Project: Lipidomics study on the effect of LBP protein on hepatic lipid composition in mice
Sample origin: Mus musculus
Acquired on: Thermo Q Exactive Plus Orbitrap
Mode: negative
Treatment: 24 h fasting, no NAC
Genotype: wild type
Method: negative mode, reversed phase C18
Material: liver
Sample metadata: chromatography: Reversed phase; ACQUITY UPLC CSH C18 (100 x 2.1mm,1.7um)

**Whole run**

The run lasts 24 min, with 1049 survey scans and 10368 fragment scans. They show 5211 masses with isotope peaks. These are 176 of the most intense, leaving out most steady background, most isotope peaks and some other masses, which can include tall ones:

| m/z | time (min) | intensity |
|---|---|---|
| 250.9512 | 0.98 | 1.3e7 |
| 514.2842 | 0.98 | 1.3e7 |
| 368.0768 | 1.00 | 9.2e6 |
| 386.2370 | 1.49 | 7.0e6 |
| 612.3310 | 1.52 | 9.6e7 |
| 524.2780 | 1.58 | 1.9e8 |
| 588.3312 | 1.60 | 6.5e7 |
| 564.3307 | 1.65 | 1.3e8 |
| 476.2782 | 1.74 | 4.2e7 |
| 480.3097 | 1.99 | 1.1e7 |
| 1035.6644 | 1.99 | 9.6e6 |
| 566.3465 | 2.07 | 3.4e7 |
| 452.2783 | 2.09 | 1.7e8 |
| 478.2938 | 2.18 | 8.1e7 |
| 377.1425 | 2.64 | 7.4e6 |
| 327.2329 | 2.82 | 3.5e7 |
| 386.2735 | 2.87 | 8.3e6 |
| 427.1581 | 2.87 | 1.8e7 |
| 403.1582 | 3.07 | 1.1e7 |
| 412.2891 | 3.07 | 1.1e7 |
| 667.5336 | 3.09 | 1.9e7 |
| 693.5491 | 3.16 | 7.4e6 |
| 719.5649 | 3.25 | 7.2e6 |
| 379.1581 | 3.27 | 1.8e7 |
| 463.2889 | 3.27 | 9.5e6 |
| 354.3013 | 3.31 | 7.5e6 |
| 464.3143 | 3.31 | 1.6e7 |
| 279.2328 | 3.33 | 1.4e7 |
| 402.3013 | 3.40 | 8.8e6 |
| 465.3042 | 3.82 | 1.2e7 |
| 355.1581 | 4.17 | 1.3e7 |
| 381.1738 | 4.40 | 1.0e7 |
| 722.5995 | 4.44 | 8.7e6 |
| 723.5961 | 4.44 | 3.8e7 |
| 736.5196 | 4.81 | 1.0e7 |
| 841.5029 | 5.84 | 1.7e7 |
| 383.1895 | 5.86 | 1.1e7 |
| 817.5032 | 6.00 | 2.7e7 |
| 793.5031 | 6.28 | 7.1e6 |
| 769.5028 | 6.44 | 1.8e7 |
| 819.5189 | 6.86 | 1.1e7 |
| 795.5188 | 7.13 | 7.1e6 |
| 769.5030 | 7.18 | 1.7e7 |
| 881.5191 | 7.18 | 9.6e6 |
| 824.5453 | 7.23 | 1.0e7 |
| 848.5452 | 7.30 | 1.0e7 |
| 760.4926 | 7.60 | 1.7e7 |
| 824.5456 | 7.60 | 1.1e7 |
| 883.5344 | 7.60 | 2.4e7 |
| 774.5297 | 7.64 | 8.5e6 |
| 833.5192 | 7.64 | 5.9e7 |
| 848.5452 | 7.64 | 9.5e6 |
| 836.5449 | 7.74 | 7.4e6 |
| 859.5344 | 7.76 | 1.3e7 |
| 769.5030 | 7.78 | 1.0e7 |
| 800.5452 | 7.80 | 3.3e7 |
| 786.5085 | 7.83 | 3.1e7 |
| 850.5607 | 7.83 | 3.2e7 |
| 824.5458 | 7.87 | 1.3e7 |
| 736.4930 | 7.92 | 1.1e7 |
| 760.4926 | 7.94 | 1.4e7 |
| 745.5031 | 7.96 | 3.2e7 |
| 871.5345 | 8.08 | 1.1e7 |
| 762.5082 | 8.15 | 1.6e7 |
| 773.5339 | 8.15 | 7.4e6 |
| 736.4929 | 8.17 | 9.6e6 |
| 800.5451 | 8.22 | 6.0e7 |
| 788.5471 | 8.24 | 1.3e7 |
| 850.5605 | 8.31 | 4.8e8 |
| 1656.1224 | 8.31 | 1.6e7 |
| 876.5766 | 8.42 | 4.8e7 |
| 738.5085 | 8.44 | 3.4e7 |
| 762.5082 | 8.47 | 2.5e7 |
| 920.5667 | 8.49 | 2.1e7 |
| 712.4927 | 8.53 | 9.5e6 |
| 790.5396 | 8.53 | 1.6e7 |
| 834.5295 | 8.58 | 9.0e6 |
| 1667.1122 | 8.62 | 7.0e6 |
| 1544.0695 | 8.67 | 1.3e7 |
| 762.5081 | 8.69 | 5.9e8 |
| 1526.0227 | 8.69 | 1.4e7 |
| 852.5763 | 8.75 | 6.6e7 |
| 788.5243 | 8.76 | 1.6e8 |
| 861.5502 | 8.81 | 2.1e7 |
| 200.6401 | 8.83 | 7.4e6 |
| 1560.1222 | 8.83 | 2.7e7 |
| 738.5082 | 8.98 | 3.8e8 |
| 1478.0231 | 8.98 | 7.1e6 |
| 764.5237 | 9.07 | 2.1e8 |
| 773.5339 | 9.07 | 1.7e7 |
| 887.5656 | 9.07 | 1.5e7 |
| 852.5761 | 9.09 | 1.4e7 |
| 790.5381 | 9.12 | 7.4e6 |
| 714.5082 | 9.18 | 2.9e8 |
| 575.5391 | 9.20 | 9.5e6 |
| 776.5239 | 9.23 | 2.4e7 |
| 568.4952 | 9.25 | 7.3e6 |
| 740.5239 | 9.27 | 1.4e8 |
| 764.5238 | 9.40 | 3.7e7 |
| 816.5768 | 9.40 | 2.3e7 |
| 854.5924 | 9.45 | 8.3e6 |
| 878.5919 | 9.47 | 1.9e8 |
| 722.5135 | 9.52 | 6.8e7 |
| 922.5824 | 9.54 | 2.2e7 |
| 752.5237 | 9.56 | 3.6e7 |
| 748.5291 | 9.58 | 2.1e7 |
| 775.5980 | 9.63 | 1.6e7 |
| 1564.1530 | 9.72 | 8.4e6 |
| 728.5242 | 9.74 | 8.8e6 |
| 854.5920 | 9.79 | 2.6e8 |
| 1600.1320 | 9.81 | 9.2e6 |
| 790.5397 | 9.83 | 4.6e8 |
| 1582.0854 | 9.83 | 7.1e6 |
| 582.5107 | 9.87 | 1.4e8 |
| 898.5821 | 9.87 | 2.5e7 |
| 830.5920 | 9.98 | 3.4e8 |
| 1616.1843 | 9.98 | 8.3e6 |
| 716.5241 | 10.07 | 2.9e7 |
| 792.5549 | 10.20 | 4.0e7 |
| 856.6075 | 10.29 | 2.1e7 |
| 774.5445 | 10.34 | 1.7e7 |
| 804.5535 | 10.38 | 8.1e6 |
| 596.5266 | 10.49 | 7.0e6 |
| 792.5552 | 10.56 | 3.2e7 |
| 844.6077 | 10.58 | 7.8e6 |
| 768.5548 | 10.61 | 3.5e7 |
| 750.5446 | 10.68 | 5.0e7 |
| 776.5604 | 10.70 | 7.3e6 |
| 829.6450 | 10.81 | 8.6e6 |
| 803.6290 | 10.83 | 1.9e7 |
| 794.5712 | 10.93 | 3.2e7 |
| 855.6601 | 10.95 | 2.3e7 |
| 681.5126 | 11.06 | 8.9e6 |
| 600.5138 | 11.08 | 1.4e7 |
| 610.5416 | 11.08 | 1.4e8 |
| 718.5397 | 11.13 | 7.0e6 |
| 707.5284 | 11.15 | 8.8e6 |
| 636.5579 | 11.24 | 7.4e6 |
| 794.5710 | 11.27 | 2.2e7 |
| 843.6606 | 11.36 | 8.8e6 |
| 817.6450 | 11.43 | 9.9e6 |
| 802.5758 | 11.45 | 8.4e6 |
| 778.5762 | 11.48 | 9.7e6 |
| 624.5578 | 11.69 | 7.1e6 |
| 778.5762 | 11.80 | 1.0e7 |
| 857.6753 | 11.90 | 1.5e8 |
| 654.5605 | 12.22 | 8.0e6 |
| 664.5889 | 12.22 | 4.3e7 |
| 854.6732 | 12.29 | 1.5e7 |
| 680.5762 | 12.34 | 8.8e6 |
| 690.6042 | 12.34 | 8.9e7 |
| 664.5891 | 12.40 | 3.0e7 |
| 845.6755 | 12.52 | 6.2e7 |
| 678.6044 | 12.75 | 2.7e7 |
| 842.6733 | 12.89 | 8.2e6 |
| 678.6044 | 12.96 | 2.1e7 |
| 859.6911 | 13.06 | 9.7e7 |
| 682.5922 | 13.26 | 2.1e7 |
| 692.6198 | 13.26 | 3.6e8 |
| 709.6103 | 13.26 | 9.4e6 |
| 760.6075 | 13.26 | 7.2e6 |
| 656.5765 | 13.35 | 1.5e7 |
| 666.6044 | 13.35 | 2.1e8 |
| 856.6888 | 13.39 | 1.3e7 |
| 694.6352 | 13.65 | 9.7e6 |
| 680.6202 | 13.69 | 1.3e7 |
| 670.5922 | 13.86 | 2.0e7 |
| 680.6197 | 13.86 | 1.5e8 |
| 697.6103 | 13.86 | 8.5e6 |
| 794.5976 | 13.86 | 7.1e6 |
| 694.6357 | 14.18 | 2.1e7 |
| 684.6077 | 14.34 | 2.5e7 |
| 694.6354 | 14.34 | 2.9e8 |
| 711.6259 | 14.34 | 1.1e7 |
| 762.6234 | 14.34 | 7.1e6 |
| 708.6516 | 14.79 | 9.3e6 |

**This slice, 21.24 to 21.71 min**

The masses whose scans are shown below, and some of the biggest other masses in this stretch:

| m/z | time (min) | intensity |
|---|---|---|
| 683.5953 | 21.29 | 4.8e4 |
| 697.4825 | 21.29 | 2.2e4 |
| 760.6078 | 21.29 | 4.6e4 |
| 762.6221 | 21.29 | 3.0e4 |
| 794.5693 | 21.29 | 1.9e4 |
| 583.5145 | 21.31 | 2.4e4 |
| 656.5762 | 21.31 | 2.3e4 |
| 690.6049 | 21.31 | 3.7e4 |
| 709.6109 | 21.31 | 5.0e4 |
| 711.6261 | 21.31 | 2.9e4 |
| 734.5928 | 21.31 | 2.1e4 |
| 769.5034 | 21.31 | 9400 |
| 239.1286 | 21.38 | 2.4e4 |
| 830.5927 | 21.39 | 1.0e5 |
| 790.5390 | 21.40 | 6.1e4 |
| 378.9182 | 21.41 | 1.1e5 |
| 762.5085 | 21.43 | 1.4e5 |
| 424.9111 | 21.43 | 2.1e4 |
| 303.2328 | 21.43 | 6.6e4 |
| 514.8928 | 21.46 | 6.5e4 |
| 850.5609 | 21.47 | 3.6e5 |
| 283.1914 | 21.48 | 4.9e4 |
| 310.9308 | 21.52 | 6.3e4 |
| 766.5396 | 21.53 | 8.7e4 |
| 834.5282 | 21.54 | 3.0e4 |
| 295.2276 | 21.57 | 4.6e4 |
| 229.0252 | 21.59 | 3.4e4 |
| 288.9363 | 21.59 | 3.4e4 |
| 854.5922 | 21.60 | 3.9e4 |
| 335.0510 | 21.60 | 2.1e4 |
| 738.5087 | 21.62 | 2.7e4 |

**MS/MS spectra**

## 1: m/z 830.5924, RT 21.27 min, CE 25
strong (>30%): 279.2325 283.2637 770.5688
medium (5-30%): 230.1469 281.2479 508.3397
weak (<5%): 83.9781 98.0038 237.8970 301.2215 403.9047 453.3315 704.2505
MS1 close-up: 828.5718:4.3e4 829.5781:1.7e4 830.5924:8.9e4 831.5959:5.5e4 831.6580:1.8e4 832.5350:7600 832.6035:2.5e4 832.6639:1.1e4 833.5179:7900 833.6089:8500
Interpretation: phosphatidylcholine; PC 18:0_18:2; C44H84NO8P; [M+HCOO]-.
Peaks:
- m/z 770.5688 C43H81NO8P- loss of C2H4O2
- m/z 508.3397 C25H51NO7P-
- m/z 283.2637 C18H35O2-
- m/z 281.2479 C18H33O2-
- m/z 279.2325 C18H31O2-

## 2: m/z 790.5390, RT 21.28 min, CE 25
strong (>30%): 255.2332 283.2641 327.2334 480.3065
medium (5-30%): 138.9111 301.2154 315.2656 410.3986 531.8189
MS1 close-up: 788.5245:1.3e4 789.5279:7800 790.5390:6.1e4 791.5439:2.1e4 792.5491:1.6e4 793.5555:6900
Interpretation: [M-H]- of PE 40:6, C45H78NO8P. (p = 0.92).
Peaks:
- m/z 327.2334 C22H31O2-
- m/z 283.2641 C18H35O2-
- m/z 255.2332 C16H31O2-

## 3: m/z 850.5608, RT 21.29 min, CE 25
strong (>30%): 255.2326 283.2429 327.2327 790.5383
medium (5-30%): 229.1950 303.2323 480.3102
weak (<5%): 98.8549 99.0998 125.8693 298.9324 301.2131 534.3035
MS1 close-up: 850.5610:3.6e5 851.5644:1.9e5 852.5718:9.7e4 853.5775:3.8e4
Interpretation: Level 3: PC 16:0_22:6 | C46H80NO8P | [M+HCOO]-.
Peaks:
- m/z 790.5383 C45H77NO8P- loss of C2H4O2
- m/z 327.2327 C22H31O2-
- m/z 303.2323 C20H31O2-
- m/z 283.2429 C21H31-
- m/z 255.2326 C16H31O2-
- m/z 229.1950 C17H25-

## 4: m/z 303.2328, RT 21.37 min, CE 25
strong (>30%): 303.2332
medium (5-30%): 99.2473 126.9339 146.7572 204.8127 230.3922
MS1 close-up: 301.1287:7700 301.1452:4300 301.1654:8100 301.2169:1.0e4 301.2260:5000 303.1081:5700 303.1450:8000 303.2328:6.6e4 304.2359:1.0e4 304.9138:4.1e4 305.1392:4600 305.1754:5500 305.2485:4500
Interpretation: Best ion formula, uncertain: C20H31O2-. A better scan would help confirm this.

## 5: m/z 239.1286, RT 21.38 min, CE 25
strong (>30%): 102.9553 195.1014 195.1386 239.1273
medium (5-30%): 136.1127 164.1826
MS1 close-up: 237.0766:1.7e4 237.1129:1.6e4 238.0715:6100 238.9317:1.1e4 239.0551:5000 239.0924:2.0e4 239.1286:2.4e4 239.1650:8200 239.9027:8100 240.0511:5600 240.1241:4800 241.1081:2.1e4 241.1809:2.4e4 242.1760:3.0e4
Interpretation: Best ion formula, uncertain: C13H19O4-. A better scan would help confirm this. The spectrum may be mixed.

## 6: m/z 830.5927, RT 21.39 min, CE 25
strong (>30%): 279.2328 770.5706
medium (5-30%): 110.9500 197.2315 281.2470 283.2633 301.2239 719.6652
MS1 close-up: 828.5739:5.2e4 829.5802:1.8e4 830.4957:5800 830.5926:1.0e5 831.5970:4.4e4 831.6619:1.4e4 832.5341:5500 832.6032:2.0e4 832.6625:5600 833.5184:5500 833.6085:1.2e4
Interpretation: Lipid: PC 36:2 (C44H84NO8P, [M+HCOO]-).
Peaks:
- m/z 770.5706 C43H81NO8P- loss of C2H4O2
- m/z 283.2633 C18H35O2-
- m/z 279.2328 C18H31O2-

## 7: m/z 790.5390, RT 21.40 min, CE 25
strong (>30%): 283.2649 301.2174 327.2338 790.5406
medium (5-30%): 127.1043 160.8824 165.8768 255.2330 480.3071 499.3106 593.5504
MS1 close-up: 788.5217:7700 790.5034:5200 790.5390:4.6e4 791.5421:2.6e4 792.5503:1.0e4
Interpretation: [M-H]- of PE 40:6, C45H78NO8P. (p = 0.91).
Peaks:
- m/z 790.5406 C45H77NO8P- precursor
- m/z 593.5504 C38H73O4-
- m/z 301.2174 C20H29O2-
- m/z 283.2649 C18H35O2-
- m/z 255.2330 C16H31O2-

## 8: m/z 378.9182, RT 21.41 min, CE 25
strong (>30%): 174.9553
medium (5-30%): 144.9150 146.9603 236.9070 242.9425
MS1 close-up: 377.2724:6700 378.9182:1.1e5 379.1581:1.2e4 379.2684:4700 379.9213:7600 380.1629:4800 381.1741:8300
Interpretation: Reads as inorganic or metal-containing ion. (p = 0.80)

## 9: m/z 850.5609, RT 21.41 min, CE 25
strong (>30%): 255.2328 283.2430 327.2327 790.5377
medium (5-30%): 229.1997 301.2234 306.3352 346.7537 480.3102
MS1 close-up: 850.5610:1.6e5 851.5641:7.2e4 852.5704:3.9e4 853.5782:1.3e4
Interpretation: phosphatidylcholine; PC 16:0_22:6; C46H80NO8P; [M+HCOO]-. Double-bond positions are not determined.
Peaks:
- m/z 790.5377 C45H77NO8P- loss of C2H4O2
- m/z 327.2327 C22H31O2-
- m/z 283.2430 C21H31-
- m/z 255.2328 C16H31O2-

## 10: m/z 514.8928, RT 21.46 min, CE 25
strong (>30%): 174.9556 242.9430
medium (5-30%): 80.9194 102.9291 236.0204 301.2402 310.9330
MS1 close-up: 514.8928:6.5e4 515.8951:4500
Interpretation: Reads as inorganic or metal-containing ion. (p = 0.80)

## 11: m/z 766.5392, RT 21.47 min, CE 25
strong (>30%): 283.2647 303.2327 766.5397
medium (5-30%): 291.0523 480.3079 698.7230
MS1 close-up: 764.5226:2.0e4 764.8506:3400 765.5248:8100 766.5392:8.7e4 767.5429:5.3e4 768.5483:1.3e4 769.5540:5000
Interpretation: [M-H]- of PE 38:4, C43H78NO8P. (p = 0.96).
Peaks:
- m/z 766.5397 C43H77NO8P- precursor
- m/z 480.3079 C23H47NO7P-
- m/z 303.2327 C20H31O2-
- m/z 283.2647 C18H35O2-

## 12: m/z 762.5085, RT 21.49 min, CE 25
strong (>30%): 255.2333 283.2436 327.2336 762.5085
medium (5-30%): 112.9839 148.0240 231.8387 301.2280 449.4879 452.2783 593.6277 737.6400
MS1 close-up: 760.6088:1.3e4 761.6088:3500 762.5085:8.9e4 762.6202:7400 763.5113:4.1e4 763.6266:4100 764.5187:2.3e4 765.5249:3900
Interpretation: Likely formula C43H74NO8P ([M-H]-, ion C43H73NO8P-). (p = 0.96). Likely class: Glycerophospholipids.
Peaks:
- m/z 762.5085 C43H73NO8P- precursor
- m/z 452.2783 C21H43NO7P-
- m/z 327.2336 C22H31O2-
- m/z 283.2436 C21H31-
- m/z 255.2333 C16H31O2-
- m/z 148.0240 C4H6NO5-

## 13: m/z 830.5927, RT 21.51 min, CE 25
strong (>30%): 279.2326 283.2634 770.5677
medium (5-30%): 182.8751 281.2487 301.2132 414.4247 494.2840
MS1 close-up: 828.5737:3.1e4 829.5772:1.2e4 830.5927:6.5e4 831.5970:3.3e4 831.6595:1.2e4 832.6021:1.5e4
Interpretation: [M+HCOO]- of PC 18:0_18:2, C44H84NO8P (rule-based lipid annotation).
Peaks:
- m/z 770.5677 C43H81NO8P- loss of C2H4O2
- m/z 283.2634 C18H35O2-
- m/z 281.2487 C18H33O2-
- m/z 279.2326 C18H31O2-

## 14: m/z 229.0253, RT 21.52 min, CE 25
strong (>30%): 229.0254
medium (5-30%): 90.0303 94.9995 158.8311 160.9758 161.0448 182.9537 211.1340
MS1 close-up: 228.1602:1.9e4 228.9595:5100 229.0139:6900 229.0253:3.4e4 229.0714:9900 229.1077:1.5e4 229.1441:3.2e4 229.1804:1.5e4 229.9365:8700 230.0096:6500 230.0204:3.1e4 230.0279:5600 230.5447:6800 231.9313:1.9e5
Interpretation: Reads as inorganic or metal-containing ion. A better scan would help confirm this. (p = 0.78) The spectrum may be mixed.

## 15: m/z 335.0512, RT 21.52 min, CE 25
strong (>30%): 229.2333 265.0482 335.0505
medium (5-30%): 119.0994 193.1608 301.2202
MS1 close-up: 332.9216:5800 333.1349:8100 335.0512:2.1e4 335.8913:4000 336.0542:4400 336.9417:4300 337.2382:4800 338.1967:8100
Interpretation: [M-H]- of C15H10F6O2; best candidate, uncertain: Bisphenol AF, Oc1ccc(C(c2ccc(O)cc2)(C(F)(F)F)C(F)(F)F)cc1.

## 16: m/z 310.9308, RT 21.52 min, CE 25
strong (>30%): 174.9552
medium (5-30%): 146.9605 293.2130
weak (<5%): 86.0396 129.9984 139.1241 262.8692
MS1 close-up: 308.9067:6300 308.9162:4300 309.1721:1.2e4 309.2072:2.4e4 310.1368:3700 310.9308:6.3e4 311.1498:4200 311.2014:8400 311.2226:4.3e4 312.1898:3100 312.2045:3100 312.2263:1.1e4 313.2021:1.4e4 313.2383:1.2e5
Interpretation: Reads as inorganic or metal-containing ion. (p = 0.80)

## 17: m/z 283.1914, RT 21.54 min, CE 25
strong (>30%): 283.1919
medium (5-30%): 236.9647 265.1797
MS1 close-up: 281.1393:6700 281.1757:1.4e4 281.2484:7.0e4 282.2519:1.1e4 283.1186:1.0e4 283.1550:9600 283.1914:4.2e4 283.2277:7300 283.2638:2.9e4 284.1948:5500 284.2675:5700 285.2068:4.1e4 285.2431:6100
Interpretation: Likely formula C16H28O4 ([M-H]-, ion C16H27O4-). A better scan would help confirm this. (p = 0.85) The spectrum may be mixed.
Candidates for C16H28O4 [M-H]-, with the chance of each:
- Koninginin A, CCCCCCC1OC23OC1CCC2C(O)CCC3O 0.23
- 10-Hexyl-11,12-dioxatricyclo[7.2.1.01,6]dodecane-2,3-diol, CCCCCCC1OC23OC1CCC2CCC(O)C3O 0.06
- Koninginin C, CCCCCCC1OC23OC1CCC2CC(O)CC3O 0.03
- none of these 0.68
Peaks:
- m/z 283.1919 C16H27O4- precursor
- m/z 265.1797 C16H25O3- loss of H2O

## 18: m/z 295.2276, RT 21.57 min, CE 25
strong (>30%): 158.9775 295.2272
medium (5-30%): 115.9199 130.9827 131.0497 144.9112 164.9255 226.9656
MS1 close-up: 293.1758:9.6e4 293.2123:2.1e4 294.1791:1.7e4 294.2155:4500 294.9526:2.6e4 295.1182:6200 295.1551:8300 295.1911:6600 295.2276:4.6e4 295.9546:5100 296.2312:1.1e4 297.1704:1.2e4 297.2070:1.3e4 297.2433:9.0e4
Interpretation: Reads as inorganic or metal-containing ion. A better scan would help confirm this. (p = 0.78) The spectrum may be mixed.

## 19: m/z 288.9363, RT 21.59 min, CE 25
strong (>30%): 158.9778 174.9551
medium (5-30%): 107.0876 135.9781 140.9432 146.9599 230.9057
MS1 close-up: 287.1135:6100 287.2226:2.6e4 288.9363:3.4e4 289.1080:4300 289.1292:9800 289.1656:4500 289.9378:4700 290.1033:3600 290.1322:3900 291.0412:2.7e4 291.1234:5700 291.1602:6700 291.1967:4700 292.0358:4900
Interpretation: Reads as inorganic or metal-containing ion. (p = 0.80)

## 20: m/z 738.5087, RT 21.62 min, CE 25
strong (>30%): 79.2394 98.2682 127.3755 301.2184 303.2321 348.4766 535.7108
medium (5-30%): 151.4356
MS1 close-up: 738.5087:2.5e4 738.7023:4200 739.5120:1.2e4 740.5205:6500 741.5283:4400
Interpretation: Likely the lipid PE 36:4 (C41H74NO8P, [M-H]-). Much of the strong signal is not assigned to this ion.

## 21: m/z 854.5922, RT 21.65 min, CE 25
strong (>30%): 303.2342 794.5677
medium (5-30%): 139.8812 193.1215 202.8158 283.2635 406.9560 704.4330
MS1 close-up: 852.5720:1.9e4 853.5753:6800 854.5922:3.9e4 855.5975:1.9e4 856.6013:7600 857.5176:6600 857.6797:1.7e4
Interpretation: phosphatidylcholine; PC 18:0_20:4; C46H84NO8P; [M+HCOO]-. Double-bond positions are not determined.
Peaks:
- m/z 794.5677 C45H81NO8P- loss of C2H4O2
- m/z 283.2635 C18H35O2-

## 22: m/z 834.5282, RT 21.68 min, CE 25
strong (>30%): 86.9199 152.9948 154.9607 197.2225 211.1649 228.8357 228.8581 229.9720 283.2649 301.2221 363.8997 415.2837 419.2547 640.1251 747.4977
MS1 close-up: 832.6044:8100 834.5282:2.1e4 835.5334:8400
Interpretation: The ion is C46H77NO10P-. A better scan would help confirm this. Much of the strong signal is not assigned to this ion.

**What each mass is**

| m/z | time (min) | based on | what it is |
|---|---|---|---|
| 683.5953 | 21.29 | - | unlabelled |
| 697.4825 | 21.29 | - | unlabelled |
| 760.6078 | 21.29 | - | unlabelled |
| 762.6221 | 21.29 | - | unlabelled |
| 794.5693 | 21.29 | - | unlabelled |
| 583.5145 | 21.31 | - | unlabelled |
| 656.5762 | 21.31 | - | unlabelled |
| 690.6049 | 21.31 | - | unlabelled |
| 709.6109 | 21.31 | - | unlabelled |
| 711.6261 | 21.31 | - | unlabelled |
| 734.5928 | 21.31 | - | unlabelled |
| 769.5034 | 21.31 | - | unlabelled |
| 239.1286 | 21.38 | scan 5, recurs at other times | tentatively C13H19O4- (the spectrum may be mixed) (perhaps background, or a peak's tail) |
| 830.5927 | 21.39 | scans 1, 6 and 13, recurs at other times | PC 18:0_18:2, C44H84NO8P [M+HCOO]- (perhaps background, or a peak's tail) |
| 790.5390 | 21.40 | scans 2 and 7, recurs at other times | PE 40:6, C45H78NO8P [M-H]- (perhaps background, or a peak's tail) |
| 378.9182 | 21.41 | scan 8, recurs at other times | probably an inorganic or metal-containing ion (perhaps background, or a peak's tail) |
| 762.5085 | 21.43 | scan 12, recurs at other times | probably C43H74NO8P [M-H]- (perhaps background, or a peak's tail) |
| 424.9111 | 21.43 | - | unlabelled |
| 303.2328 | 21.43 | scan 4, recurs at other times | tentatively C20H31O2- (perhaps background, or a peak's tail) |
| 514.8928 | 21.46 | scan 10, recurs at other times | probably an inorganic or metal-containing ion (perhaps background, or a peak's tail) |
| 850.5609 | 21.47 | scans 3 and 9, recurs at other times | PC 16:0_22:6, C46H80NO8P [M+HCOO]- (perhaps background, or a peak's tail) |
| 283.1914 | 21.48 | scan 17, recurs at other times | probably C16H28O4 [M-H]- (the spectrum may be mixed) (perhaps background, or a peak's tail) |
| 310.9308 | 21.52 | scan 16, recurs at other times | probably an inorganic or metal-containing ion (perhaps background, or a peak's tail) |
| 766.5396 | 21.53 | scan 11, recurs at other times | PE 38:4, C43H78NO8P [M-H]- (perhaps background, or a peak's tail) |
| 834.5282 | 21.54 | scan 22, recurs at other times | probably C46H77NO10P- (the spectrum may be mixed) (perhaps background, or a peak's tail) |
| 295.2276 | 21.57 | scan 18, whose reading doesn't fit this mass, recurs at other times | unlabelled (perhaps background, or a peak's tail) |
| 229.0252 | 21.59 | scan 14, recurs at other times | probably an inorganic or metal-containing ion (perhaps background, or a peak's tail) |
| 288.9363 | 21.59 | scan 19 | probably an inorganic or metal-containing ion |
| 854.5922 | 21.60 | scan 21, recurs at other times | PC 18:0_20:4, C46H84NO8P [M+HCOO]- (perhaps background, or a peak's tail) |
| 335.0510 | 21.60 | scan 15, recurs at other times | tentatively Bisphenol AF, C15H10F6O2 [M-H]-, usually a lab contaminant (perhaps background, or a peak's tail) |
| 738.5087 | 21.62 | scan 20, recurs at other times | likely PE 36:4, C41H74NO8P [M-H]- (the spectrum may be mixed) (perhaps background, or a peak's tail) |